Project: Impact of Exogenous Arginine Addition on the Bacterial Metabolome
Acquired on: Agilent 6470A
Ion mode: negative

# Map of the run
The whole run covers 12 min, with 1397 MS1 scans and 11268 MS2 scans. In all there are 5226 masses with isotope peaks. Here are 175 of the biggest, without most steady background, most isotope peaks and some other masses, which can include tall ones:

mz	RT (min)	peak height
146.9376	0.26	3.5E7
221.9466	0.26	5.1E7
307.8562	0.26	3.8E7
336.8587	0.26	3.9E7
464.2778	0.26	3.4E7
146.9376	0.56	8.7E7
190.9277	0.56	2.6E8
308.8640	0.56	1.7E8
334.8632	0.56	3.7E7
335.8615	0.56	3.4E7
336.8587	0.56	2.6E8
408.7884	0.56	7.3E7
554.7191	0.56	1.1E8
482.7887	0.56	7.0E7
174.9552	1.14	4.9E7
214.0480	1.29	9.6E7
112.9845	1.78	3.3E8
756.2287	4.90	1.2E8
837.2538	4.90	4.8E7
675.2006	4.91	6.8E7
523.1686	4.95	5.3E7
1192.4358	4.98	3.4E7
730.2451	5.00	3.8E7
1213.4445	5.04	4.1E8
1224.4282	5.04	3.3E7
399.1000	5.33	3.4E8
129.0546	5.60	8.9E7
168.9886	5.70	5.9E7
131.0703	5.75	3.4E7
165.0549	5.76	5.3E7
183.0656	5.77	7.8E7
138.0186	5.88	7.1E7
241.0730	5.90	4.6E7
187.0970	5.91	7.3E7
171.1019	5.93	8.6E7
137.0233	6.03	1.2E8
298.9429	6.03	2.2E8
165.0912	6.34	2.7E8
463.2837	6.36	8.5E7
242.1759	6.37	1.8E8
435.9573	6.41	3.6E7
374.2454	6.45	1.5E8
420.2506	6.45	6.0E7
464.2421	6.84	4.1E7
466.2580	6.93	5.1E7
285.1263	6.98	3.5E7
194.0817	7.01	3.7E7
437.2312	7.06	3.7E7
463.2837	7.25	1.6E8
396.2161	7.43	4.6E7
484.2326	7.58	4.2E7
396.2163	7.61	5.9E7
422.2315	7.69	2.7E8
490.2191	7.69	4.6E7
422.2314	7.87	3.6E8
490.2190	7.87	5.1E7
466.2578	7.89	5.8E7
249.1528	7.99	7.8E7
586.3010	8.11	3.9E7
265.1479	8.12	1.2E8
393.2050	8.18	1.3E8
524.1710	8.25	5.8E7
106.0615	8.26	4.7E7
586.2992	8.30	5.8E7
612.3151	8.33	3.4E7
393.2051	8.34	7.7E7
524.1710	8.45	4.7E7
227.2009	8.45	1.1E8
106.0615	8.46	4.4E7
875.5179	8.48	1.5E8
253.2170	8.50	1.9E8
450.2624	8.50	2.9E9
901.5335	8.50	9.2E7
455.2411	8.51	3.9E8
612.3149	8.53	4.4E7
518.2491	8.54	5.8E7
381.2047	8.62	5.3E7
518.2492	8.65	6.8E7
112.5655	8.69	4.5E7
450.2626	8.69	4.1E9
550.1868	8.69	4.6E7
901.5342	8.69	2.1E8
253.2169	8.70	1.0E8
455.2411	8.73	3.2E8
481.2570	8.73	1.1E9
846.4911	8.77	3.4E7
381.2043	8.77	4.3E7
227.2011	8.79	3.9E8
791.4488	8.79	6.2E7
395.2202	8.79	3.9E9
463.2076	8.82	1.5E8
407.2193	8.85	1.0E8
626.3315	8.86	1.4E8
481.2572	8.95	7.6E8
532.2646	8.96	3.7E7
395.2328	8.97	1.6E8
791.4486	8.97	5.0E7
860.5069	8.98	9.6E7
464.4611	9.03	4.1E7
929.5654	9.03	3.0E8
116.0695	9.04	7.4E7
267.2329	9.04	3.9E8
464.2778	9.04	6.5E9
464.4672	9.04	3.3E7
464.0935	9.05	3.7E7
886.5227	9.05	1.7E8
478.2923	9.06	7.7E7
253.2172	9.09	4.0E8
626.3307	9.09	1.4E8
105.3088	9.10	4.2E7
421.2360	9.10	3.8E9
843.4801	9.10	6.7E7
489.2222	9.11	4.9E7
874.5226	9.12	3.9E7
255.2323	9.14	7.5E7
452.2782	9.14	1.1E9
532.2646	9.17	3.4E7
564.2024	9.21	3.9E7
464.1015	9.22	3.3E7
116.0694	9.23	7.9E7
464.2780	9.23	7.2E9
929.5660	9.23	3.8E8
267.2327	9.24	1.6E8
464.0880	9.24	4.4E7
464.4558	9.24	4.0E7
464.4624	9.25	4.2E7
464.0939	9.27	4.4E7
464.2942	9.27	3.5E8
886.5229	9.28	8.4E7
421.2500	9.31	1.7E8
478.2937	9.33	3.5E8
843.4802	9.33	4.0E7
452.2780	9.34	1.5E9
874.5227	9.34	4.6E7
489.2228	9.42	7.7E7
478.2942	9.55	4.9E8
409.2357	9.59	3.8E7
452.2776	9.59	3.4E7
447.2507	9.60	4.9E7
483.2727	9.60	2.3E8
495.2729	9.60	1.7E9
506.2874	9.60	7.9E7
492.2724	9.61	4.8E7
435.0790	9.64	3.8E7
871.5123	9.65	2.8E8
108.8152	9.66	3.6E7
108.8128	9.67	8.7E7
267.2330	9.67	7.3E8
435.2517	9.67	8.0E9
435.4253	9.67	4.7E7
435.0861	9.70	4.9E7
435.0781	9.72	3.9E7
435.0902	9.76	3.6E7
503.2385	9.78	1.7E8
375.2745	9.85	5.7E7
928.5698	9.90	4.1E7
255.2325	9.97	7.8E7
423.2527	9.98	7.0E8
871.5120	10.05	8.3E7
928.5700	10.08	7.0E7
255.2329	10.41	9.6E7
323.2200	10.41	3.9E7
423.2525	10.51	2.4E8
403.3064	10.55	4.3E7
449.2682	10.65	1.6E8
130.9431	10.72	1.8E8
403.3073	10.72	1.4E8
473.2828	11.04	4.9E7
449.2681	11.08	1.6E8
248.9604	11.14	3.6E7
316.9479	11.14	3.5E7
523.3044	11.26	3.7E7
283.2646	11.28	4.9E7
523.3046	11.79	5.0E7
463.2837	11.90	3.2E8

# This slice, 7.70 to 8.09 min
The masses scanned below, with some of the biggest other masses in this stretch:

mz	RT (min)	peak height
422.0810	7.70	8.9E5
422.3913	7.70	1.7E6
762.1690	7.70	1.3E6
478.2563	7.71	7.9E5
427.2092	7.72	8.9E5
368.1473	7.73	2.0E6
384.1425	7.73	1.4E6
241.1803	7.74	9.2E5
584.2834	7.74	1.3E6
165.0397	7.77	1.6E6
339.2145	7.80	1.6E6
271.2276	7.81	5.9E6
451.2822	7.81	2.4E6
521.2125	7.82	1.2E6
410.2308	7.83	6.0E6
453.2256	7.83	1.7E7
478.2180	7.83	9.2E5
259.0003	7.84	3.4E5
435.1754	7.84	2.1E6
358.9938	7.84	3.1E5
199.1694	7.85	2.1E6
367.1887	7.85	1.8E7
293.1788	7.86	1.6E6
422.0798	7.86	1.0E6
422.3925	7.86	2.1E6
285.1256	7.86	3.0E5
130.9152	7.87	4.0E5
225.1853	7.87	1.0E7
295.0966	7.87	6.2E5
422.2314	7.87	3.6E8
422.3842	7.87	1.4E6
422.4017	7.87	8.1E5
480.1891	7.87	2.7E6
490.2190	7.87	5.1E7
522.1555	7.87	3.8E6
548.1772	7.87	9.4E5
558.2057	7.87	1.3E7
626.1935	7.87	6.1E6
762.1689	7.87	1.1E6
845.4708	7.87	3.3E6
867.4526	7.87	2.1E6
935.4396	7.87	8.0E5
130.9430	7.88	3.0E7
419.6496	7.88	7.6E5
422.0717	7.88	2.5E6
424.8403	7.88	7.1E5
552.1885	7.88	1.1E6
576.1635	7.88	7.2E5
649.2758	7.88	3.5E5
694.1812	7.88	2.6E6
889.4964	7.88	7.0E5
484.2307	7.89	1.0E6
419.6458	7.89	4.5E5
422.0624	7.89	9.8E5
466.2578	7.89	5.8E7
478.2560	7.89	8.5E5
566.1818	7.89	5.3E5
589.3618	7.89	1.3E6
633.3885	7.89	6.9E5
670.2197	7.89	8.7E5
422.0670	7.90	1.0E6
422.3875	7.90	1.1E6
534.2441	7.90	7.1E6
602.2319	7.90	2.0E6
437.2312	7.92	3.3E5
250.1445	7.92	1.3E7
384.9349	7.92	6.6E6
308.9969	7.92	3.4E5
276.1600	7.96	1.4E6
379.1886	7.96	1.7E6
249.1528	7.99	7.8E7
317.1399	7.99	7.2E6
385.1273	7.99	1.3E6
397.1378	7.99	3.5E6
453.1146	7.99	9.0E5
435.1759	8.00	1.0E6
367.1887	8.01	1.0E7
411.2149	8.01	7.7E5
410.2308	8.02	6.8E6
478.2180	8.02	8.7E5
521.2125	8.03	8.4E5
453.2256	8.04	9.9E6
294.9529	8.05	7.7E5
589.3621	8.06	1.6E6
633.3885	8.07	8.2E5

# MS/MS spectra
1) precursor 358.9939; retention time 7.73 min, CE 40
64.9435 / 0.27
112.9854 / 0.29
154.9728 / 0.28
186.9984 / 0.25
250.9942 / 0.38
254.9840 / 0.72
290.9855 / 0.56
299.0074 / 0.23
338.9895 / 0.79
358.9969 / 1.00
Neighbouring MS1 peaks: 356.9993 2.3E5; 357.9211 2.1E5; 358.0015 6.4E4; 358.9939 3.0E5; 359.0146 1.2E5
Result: Reads as inorganic or metal-containing ion. This scan alone may not settle the call.

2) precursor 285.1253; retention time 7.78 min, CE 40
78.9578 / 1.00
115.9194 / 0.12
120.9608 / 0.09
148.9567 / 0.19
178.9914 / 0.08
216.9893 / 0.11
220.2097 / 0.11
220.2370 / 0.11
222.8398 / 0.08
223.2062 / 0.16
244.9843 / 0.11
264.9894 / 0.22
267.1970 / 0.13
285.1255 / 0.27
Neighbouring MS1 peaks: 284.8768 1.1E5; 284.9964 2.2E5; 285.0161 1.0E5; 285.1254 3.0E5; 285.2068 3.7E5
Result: Ion formula probably C14H22O4P-. This scan alone may not settle the call. The spectrum may be mixed.

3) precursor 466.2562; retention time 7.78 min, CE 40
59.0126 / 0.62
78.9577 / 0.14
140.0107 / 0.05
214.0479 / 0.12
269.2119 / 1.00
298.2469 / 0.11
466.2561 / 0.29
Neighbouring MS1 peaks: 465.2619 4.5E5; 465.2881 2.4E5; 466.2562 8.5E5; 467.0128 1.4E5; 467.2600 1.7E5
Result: Tentatively the lipid PE 16:0 (C21H42NO8P, [M-H]-).
Peak assignments: 59.0126 = C2H3O2-; 78.9577 = O3P-; 140.0107 = C2H7NO4P-; 214.0479 = C5H13NO6P-; 269.2119 = C16H29O3- (C5H12NO5P lost); 466.2561 = C21H41NO8P- (precursor)

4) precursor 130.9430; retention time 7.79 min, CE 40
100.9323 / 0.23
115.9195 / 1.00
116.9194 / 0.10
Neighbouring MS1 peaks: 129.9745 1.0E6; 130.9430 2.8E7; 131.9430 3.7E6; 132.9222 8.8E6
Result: Reads as inorganic or metal-containing ion.

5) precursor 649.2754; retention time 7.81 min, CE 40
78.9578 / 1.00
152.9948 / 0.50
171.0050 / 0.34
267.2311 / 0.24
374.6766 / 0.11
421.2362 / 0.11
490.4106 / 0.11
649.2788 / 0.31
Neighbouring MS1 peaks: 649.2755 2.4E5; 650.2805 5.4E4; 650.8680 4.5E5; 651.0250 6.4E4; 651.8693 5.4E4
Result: Tentative formulas, best first: C33H46O11P-, score 0.18. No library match.

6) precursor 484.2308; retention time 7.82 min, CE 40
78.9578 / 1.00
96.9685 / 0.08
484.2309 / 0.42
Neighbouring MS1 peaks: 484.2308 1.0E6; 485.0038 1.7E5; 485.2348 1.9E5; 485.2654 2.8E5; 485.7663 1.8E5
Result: Tentative formulas, best first: C20H39NO10P-, score 0.66. The first would be C20H40NO10P as [M-H]-. Under C20H39NO10P-: fragments: 96.9685 H2O4P-, 78.9578 O3P-. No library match.

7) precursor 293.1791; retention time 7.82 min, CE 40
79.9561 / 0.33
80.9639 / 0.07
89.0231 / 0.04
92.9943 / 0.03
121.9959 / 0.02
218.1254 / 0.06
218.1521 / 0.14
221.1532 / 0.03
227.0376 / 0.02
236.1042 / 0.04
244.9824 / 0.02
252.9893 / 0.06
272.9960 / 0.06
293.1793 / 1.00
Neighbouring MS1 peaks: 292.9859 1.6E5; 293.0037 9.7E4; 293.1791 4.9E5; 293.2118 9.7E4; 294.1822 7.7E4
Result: C14H29O4S-; most likely C14H30O4S as [M-H]-. No structure assigned. The spectrum may be mixed.
Peak assignments: 80.9639 = HO3S-; 89.0231 = C3H5O3-; 221.1532 = C14H21O2-; 293.1793 = C14H29O4S- (precursor)
Chance of each structure for C14H30O4S [M-H]-: sodium-tetradecyl-sulfate, CCCCC(CC)CCC(CC(C)C)OS(=O)(=O)O: 20%; 1-hydroxytetradecane-1-sulfonic acid, CCCCCCCCCCCCCC(O)S(=O)(=O)O: 5%; 13-hydroxytetradecane-2-sulfonic acid, CC(O)CCCCCCCCCCC(C)S(=O)(=O)O: 4%; Myristyl sulfate, CCCCCCCCCCCCCCOS(=O)(=O)O: 4%; none of these: 67%

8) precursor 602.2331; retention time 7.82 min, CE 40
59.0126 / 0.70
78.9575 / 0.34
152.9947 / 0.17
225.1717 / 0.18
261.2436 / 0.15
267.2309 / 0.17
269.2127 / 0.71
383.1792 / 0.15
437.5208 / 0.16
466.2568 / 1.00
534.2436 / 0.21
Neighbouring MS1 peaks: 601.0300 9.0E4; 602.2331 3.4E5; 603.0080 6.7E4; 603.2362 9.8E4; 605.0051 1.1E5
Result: Tentative formulas, best first: C27H41NO12P-, score 0.12. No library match.

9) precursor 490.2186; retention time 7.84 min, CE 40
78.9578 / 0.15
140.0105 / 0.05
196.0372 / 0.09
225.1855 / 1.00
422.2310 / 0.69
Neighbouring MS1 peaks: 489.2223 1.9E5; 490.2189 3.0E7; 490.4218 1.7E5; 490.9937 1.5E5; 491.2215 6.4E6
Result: Tentatively the lipid LPE 14:1 (C19H38NO7P, [M-H+HCOONa]-). Another ion of the same compound would help confirm this.
Peak assignments: 78.9578 = O3P-; 225.1855 = C14H25O2-; 422.2310 = C19H37NO7P- (CHNaO2 lost)

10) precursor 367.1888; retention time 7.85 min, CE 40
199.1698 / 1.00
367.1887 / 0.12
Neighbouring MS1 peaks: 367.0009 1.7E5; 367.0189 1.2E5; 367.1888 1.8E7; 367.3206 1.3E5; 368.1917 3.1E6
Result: C16H32O7P-; most likely C16H33O7P as [M-H]-. No structure assigned.
Peak assignments: 199.1698 = C12H23O2- (C4H9O5P lost); 367.1887 = C16H32O7P- (precursor)
Chance of each structure for C16H33O7P [M-H]-: CCCCCCCCCCCC(=O)OCC(O)COP(=O)(O)OC (in silico): 14%; (2-methoxy-3-phosphonooxypropyl) dodecanoate, CCCCCCCCCCCC(=O)OCC(COP(=O)(O)O)OC: 8%; CCCCCCCCCCCC(=O)OC(CO)COP(=O)(O)OC (in silico): 5%; none of these: 73%

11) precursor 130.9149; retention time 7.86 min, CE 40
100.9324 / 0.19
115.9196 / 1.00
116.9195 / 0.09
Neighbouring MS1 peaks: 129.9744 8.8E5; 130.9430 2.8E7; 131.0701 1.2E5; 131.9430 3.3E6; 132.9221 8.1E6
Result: Reads as inorganic or metal-containing ion. The spectrum may be mixed.

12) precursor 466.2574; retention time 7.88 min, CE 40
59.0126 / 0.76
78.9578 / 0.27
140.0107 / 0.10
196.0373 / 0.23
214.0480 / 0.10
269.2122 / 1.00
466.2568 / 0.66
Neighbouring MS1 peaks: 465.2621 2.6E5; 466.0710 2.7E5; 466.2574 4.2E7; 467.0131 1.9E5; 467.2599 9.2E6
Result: The ion is C21H41NO8P-.
Peak assignments: 59.0126 = C2H3O2-; 78.9578 = O3P-; 140.0107 = C2H7NO4P-; 196.0373 = C5H11NO5P-; 214.0480 = C5H13NO6P-; 269.2122 = C16H29O3- (C5H12NO5P lost); 466.2568 = C21H41NO8P- (precursor)

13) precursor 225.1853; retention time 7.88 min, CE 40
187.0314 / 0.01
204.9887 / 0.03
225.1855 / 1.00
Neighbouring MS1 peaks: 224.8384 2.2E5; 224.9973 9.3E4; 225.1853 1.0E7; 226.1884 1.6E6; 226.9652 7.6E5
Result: Appears at about the same time as scan 9, which has this ion among its fragments, so it may be a piece broken off in the ion source. From this scan alone: Ion formula probably C14H25O2-. This scan alone may not settle the call.

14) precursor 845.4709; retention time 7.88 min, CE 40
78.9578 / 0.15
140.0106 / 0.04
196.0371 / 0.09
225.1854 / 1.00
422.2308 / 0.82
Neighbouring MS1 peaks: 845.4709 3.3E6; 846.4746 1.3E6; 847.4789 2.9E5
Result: Appears at about the same time as scan 9, and together they fit one molecule, C19H38NO7P, as [M-H+HCOONa]- there and [2M-H]- here. The ion is then C38H75N2O14P2-.
Peak assignments: 78.9578 = O3P-; 140.0106 = C2H7NO4P-; 196.0371 = C5H11NO5P-; 225.1854 = C14H25O2-

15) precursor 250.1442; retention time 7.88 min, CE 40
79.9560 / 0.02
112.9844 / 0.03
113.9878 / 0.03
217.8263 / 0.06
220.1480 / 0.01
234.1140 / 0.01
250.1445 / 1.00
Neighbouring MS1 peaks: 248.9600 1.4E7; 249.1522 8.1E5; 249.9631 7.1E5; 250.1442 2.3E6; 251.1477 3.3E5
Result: Reads as inorganic or metal-containing ion. This scan alone may not settle the call.

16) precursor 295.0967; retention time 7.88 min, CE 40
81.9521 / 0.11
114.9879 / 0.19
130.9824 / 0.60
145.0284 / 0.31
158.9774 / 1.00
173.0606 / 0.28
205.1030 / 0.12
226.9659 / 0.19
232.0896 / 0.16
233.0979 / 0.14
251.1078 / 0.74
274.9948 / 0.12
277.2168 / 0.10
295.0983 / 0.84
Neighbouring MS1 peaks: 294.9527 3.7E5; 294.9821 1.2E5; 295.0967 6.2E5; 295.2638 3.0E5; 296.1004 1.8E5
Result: Ion formula probably C18H15O4-. The spectrum may be mixed.

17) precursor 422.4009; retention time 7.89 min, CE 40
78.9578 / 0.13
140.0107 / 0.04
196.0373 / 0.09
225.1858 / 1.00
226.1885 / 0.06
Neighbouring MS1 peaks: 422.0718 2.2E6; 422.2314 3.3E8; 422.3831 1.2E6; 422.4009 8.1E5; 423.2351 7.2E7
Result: Tentative formulas, best first: C27H52NO2-, score 0.73. The first would be C27H53NO2 as [M-H]-. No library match. The spectrum may be mixed.

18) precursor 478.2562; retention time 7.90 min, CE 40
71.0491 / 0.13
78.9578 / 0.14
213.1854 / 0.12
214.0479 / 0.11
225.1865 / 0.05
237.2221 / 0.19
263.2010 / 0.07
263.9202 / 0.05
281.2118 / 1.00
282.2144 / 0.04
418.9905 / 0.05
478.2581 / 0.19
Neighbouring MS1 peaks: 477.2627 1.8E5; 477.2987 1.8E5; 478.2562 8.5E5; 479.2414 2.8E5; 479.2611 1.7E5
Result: Probably PE 17:1, C22H42NO8P, as [M-H]-. This scan alone may not settle the call.
Peak assignments: 71.0491 = C4H7O-; 78.9578 = O3P-; 213.1854 = C13H25O2-; 214.0479 = C5H13NO6P-; 225.1865 = C14H25O2-; 237.2221 = C16H29O-; 263.2010 = C17H27O2-; 281.2118 = C17H29O3- (C5H12NO5P lost); 478.2581 = C22H41NO8P- (precursor)

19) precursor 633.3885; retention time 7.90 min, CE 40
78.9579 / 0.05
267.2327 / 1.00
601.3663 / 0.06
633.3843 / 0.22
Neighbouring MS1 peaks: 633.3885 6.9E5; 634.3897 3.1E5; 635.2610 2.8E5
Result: Tentative formulas, best first: C36H58O7P-, score 0.28. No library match.

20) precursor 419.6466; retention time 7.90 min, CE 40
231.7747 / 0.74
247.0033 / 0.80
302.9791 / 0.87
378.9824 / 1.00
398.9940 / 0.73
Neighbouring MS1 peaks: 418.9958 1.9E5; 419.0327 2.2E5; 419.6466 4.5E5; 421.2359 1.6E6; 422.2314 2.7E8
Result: Reads as inorganic or metal-containing ion. The spectrum may be mixed.

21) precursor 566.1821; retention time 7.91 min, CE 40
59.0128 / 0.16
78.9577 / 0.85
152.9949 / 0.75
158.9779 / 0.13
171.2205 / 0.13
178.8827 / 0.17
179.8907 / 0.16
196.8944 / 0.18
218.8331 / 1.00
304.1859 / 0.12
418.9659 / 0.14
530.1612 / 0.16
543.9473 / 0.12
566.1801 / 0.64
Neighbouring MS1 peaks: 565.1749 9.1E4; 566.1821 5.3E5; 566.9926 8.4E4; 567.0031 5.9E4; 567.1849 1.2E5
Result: Neutral losses: 2 H2O to 530.1612. No confident formula. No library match.

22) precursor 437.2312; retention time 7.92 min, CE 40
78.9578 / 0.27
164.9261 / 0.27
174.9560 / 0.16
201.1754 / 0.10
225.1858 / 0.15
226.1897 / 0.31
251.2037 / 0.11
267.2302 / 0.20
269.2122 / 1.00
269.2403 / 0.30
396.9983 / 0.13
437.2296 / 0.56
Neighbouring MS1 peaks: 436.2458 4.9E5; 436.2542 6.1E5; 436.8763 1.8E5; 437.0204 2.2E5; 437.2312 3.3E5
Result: Ion formula probably C20H38O8P-. This scan alone may not settle the call. The spectrum may be mixed.
Peak assignments: 78.9578 = O3P-; 225.1858 = C14H25O2-; 267.2302 = C17H31O2- (C3H7O6P lost); 269.2122 = C16H29O3- (C4H9O5P lost); 437.2296 = C20H38O8P- (precursor)

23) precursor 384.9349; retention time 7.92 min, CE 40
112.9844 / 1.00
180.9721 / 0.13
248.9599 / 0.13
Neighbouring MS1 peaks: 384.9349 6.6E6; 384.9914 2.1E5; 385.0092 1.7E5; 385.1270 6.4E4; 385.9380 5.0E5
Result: Probably not a sample metabolite as such: salt cluster ion, C6O6F9Na2-.

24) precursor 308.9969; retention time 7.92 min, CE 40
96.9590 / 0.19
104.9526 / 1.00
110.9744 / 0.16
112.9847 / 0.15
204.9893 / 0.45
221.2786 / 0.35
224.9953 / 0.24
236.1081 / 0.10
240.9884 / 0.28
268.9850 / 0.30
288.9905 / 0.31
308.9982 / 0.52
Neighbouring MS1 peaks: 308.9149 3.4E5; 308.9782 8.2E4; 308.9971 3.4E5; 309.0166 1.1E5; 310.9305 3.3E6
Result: Ion formula probably C12H3F6O3-. The spectrum may be mixed.

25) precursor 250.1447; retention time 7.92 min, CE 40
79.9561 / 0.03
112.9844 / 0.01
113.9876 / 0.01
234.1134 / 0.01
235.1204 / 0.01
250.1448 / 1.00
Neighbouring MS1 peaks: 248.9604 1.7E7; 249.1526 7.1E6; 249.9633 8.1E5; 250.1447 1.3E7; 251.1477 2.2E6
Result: Reads as inorganic or metal-containing ion. This scan alone may not settle the call.

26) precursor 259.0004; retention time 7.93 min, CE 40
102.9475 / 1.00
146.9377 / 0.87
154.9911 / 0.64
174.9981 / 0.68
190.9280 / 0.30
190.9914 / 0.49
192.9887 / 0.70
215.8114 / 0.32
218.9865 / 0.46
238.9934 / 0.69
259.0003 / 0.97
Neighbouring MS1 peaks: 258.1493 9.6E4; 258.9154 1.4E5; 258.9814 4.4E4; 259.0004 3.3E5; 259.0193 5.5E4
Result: Probably not a sample metabolite as such: copper adduct ion, CuC6H11N3O3Na-.

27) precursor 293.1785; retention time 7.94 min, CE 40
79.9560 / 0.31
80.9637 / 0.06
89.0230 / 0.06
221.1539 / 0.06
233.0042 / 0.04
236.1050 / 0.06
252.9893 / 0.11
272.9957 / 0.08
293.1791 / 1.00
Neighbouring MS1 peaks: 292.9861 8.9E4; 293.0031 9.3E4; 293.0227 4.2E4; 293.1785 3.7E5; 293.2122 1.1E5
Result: C14H29O4S-; most likely C14H30O4S as [M-H]-. No structure assigned.
Peak assignments: 80.9637 = HO3S-; 89.0230 = C3H5O3-; 221.1539 = C14H21O2-; 293.1791 = C14H29O4S- (precursor)
Chance of each structure for C14H30O4S [M-H]-: sodium-tetradecyl-sulfate, CCCCC(CC)CCC(CC(C)C)OS(=O)(=O)O: 20%; 1-hydroxytetradecane-1-sulfonic acid, CCCCCCCCCCCCCC(O)S(=O)(=O)O: 5%; 13-hydroxytetradecane-2-sulfonic acid, CC(O)CCCCCCCCCCC(C)S(=O)(=O)O: 4%; Myristyl sulfate, CCCCCCCCCCCCCCOS(=O)(=O)O: 4%; none of these: 67%

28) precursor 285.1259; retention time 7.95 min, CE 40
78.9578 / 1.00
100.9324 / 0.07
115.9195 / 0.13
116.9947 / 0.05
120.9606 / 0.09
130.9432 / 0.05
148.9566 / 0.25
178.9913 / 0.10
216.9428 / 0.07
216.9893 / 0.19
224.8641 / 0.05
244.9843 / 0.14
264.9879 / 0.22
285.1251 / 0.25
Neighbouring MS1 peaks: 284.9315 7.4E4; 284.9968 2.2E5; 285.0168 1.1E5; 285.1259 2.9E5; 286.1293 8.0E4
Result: Ion formula probably C14H22O4P-. The spectrum may be mixed.

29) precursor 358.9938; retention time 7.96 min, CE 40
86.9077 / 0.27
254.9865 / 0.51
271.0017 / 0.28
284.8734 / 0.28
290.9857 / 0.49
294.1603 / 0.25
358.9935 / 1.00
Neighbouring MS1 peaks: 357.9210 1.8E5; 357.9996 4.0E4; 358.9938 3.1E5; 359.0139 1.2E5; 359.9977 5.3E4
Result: Reads as inorganic or metal-containing ion.

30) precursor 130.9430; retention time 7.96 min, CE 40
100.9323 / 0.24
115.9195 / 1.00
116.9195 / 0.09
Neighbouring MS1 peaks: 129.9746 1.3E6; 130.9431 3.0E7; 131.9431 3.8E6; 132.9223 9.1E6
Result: Reads as inorganic or metal-containing ion.

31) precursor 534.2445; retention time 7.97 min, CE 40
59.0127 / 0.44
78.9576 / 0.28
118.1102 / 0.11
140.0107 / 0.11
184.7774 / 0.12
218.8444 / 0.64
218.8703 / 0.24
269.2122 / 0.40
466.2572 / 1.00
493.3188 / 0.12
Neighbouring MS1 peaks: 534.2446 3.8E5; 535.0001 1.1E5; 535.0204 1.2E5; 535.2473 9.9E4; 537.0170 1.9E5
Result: Elutes with scan 3, and together they fit one molecule, C21H42NO8P, as [M-H]- there and [M-H+HCOONa]- here. Tentatively the lipid PE 16:0 (C21H42NO8P, [M-H+HCOONa]-). Another ion of the same compound would help confirm this.
Peak assignments: 59.0127 = C2H3O2-; 78.9576 = O3P-; 269.2122 = C16H29O3-; 466.2572 = C21H41NO8P- (CHNaO2 lost)

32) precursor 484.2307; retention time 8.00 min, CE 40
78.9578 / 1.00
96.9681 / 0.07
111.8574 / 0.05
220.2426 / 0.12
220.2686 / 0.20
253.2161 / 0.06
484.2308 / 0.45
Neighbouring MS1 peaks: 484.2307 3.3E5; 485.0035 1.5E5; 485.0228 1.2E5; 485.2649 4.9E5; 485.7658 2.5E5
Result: Tentative formulas, best first: C20H39NO10P-, score 0.39. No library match.

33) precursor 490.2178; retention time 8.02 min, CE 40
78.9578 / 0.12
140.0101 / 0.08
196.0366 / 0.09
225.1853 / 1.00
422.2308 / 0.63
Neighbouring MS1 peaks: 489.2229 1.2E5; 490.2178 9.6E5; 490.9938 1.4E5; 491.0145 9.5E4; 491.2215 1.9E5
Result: Probably LPE 14:1, C19H38NO7P, as [M-H+HCOONa]-. Another ion of the same compound would help confirm this.
Peak assignments: 78.9578 = O3P-; 225.1853 = C14H25O2-; 422.2308 = C19H37NO7P- (CHNaO2 lost)

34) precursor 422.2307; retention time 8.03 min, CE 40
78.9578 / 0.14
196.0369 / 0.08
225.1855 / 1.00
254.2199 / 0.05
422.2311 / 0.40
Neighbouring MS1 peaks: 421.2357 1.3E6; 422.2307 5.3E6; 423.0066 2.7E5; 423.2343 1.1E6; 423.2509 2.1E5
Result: Appears at about the same time as scan 33, and the two masses fit one molecule, C19H38NO7P, as [M-H+HCOONa]- there and [M-H]- here. Lipid: LPE 14:1 (C19H38NO7P, [M-H]-).
Peak assignments: 78.9578 = O3P-; 196.0369 = C5H11NO5P-; 225.1855 = C14H25O2- (C5H12NO5P lost); 422.2311 = C19H37NO7P- (precursor)

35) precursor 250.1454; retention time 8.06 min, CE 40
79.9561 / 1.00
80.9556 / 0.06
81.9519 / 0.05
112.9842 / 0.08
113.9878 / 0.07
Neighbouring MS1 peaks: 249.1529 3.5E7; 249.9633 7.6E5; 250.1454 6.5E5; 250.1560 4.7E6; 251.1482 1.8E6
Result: Reads as inorganic or metal-containing ion. The spectrum may be mixed.

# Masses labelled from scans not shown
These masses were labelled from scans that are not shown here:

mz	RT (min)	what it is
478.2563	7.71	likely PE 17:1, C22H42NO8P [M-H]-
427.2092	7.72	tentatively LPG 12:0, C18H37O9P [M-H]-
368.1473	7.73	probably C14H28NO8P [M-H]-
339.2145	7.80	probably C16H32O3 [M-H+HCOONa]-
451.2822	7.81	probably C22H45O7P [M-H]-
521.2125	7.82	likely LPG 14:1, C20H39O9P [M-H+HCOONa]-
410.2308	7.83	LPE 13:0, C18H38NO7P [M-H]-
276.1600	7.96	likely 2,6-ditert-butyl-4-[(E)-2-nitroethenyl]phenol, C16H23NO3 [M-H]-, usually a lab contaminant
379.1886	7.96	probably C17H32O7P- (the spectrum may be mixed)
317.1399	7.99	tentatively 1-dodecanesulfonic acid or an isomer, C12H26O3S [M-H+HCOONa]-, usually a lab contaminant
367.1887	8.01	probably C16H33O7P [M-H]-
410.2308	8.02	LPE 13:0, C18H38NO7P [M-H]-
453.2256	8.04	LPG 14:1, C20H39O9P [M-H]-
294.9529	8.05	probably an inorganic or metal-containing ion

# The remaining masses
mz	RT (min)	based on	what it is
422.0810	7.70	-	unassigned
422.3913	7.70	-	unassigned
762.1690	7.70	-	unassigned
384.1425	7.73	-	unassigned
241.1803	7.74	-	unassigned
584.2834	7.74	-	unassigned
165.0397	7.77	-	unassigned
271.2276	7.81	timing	probably [M-H]- of the molecule that gives 339.2145 (C16H32O3)
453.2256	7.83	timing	probably [M-H]- of the molecule that gives 521.2125 (likely LPG 14:1)
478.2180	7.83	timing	probably [M-H+HCOONa]- of the molecule that gives 410.2308 (LPE 13:0)
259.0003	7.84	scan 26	probably a copper adduct ion
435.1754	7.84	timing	probably [M-H+HCOONa]- of the molecule that gives 367.1887 (C16H33O7P)
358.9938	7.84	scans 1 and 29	probably an inorganic or metal-containing ion
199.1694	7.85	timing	probably an in-source fragment of the molecule that gives 367.1887 (C16H33O7P)
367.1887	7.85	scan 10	probably C16H33O7P [M-H]-
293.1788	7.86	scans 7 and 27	probably C14H30O4S [M-H]- (the spectrum may be mixed)
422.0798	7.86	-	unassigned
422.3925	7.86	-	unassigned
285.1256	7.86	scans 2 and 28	tentatively C14H22O4P- (the spectrum may be mixed)
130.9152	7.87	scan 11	probably an inorganic or metal-containing ion
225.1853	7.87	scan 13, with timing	C14H25O2-, probably an in-source fragment of the molecule that gives 422.2314 (LPE 14:1)
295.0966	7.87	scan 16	tentatively C18H15O4- (the spectrum may be mixed)
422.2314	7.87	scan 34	LPE 14:1, C19H38NO7P [M-H]-
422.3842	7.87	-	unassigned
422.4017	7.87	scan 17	unassigned
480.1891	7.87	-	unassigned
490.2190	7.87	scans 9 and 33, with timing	probably [M-H+HCOONa]- of the molecule that gives 422.2314 (LPE 14:1)
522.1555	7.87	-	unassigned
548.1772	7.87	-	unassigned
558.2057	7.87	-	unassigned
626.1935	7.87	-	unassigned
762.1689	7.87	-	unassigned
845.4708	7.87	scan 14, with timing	probably [2M-H]- of the molecule that gives 422.2314 (LPE 14:1)
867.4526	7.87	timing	probably [2M+Na-2H]- of the molecule that gives 422.2314 (LPE 14:1)
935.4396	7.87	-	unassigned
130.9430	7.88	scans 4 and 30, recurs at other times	probably an inorganic or metal-containing ion (perhaps background, or a peak's tail)
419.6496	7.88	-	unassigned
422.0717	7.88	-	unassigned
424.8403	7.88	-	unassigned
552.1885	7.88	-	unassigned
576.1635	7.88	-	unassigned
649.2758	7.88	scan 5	unassigned
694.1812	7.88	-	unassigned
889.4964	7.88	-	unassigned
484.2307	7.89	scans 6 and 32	unassigned
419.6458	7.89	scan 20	probably an inorganic or metal-containing ion
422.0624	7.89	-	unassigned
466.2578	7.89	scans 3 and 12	tentatively PE 16:0, C21H42NO8P [M-H]-
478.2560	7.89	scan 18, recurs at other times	likely PE 17:1, C22H42NO8P [M-H]- (perhaps background, or a peak's tail)
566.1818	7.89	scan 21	unassigned
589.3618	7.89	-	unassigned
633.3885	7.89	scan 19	unassigned
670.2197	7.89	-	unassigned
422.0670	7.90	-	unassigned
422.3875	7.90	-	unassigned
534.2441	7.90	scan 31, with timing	probably [M-H+HCOONa]- of the molecule that gives 466.2578 (tentatively PE 16:0)
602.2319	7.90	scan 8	unassigned
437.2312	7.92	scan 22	tentatively C20H38O8P- (the spectrum may be mixed)
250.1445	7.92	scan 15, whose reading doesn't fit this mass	unassigned
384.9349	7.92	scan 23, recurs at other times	probably a salt cluster ion (perhaps background, or a peak's tail)
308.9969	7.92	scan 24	tentatively C12H3F6O3- (the spectrum may be mixed)
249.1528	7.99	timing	probably [M-H]- of the molecule that gives 317.1399 (tentatively 1-dodecanesulfonic acid or an isomer), usually a lab contaminant
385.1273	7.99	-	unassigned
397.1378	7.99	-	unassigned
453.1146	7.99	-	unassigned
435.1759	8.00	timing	probably [M-H+HCOONa]- of the molecule that gives 367.1887 (C16H33O7P)
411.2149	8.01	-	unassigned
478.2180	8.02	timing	probably [M-H+HCOONa]- of the molecule that gives 410.2308 (LPE 13:0)
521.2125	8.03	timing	probably [M-H+HCOONa]- of the molecule that gives 453.2256 (LPG 14:1)
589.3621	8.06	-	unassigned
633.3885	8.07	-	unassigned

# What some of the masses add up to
- At 7.80 min, 2 masses probably come from one molecule, C16H32O3: 339.2145 [M-H+HCOONa]- and 271.2276 [M-H]-.
- At 7.82 min, 2 masses probably come from one molecule, likely LPG 14:1 (C20H39O9P): 521.2125 [M-H+HCOONa]- and 453.2256 [M-H]-.
- At 7.83 min, 2 masses probably come from one molecule, LPE 13:0 (C18H38NO7P): 410.2308 [M-H]- and 478.2180 [M-H+HCOONa]-.
- At 7.85 min, 3 masses probably come from one molecule, C16H33O7P: 367.1887 [M-H]-, 435.1754 [M-H+HCOONa]- and 199.1694 fragment.
- At 7.87 min, 5 masses probably come from one molecule, LPE 14:1 (C19H38NO7P): 422.2314 [M-H]-, 490.2190 [M-H+HCOONa]-, 845.4708 [2M-H]-, 867.4526 [2M+Na-2H]- and 225.1853 fragment.
- At 7.89 min, 2 masses probably come from one molecule, tentatively PE 16:0 (C21H42NO8P): 466.2578 [M-H]- and 534.2441 [M-H+HCOONa]-.
- At 7.99 min, 2 masses probably come from one molecule, tentatively 1-dodecanesulfonic acid or an isomer (C12H26O3S), usually a lab contaminant: 317.1399 [M-H+HCOONa]- and 249.1528 [M-H]-.
- At 8.01 min, 2 masses probably come from one molecule, C16H33O7P: 367.1887 [M-H]- and 435.1759 [M-H+HCOONa]-.
- At 8.02 min, 2 masses probably come from one molecule, LPE 13:0 (C18H38NO7P): 410.2308 [M-H]- and 478.2180 [M-H+HCOONa]-.
- At 8.04 min, 2 masses probably come from one molecule, LPG 14:1 (C20H39O9P): 453.2256 [M-H]- and 521.2125 [M-H+HCOONa]-.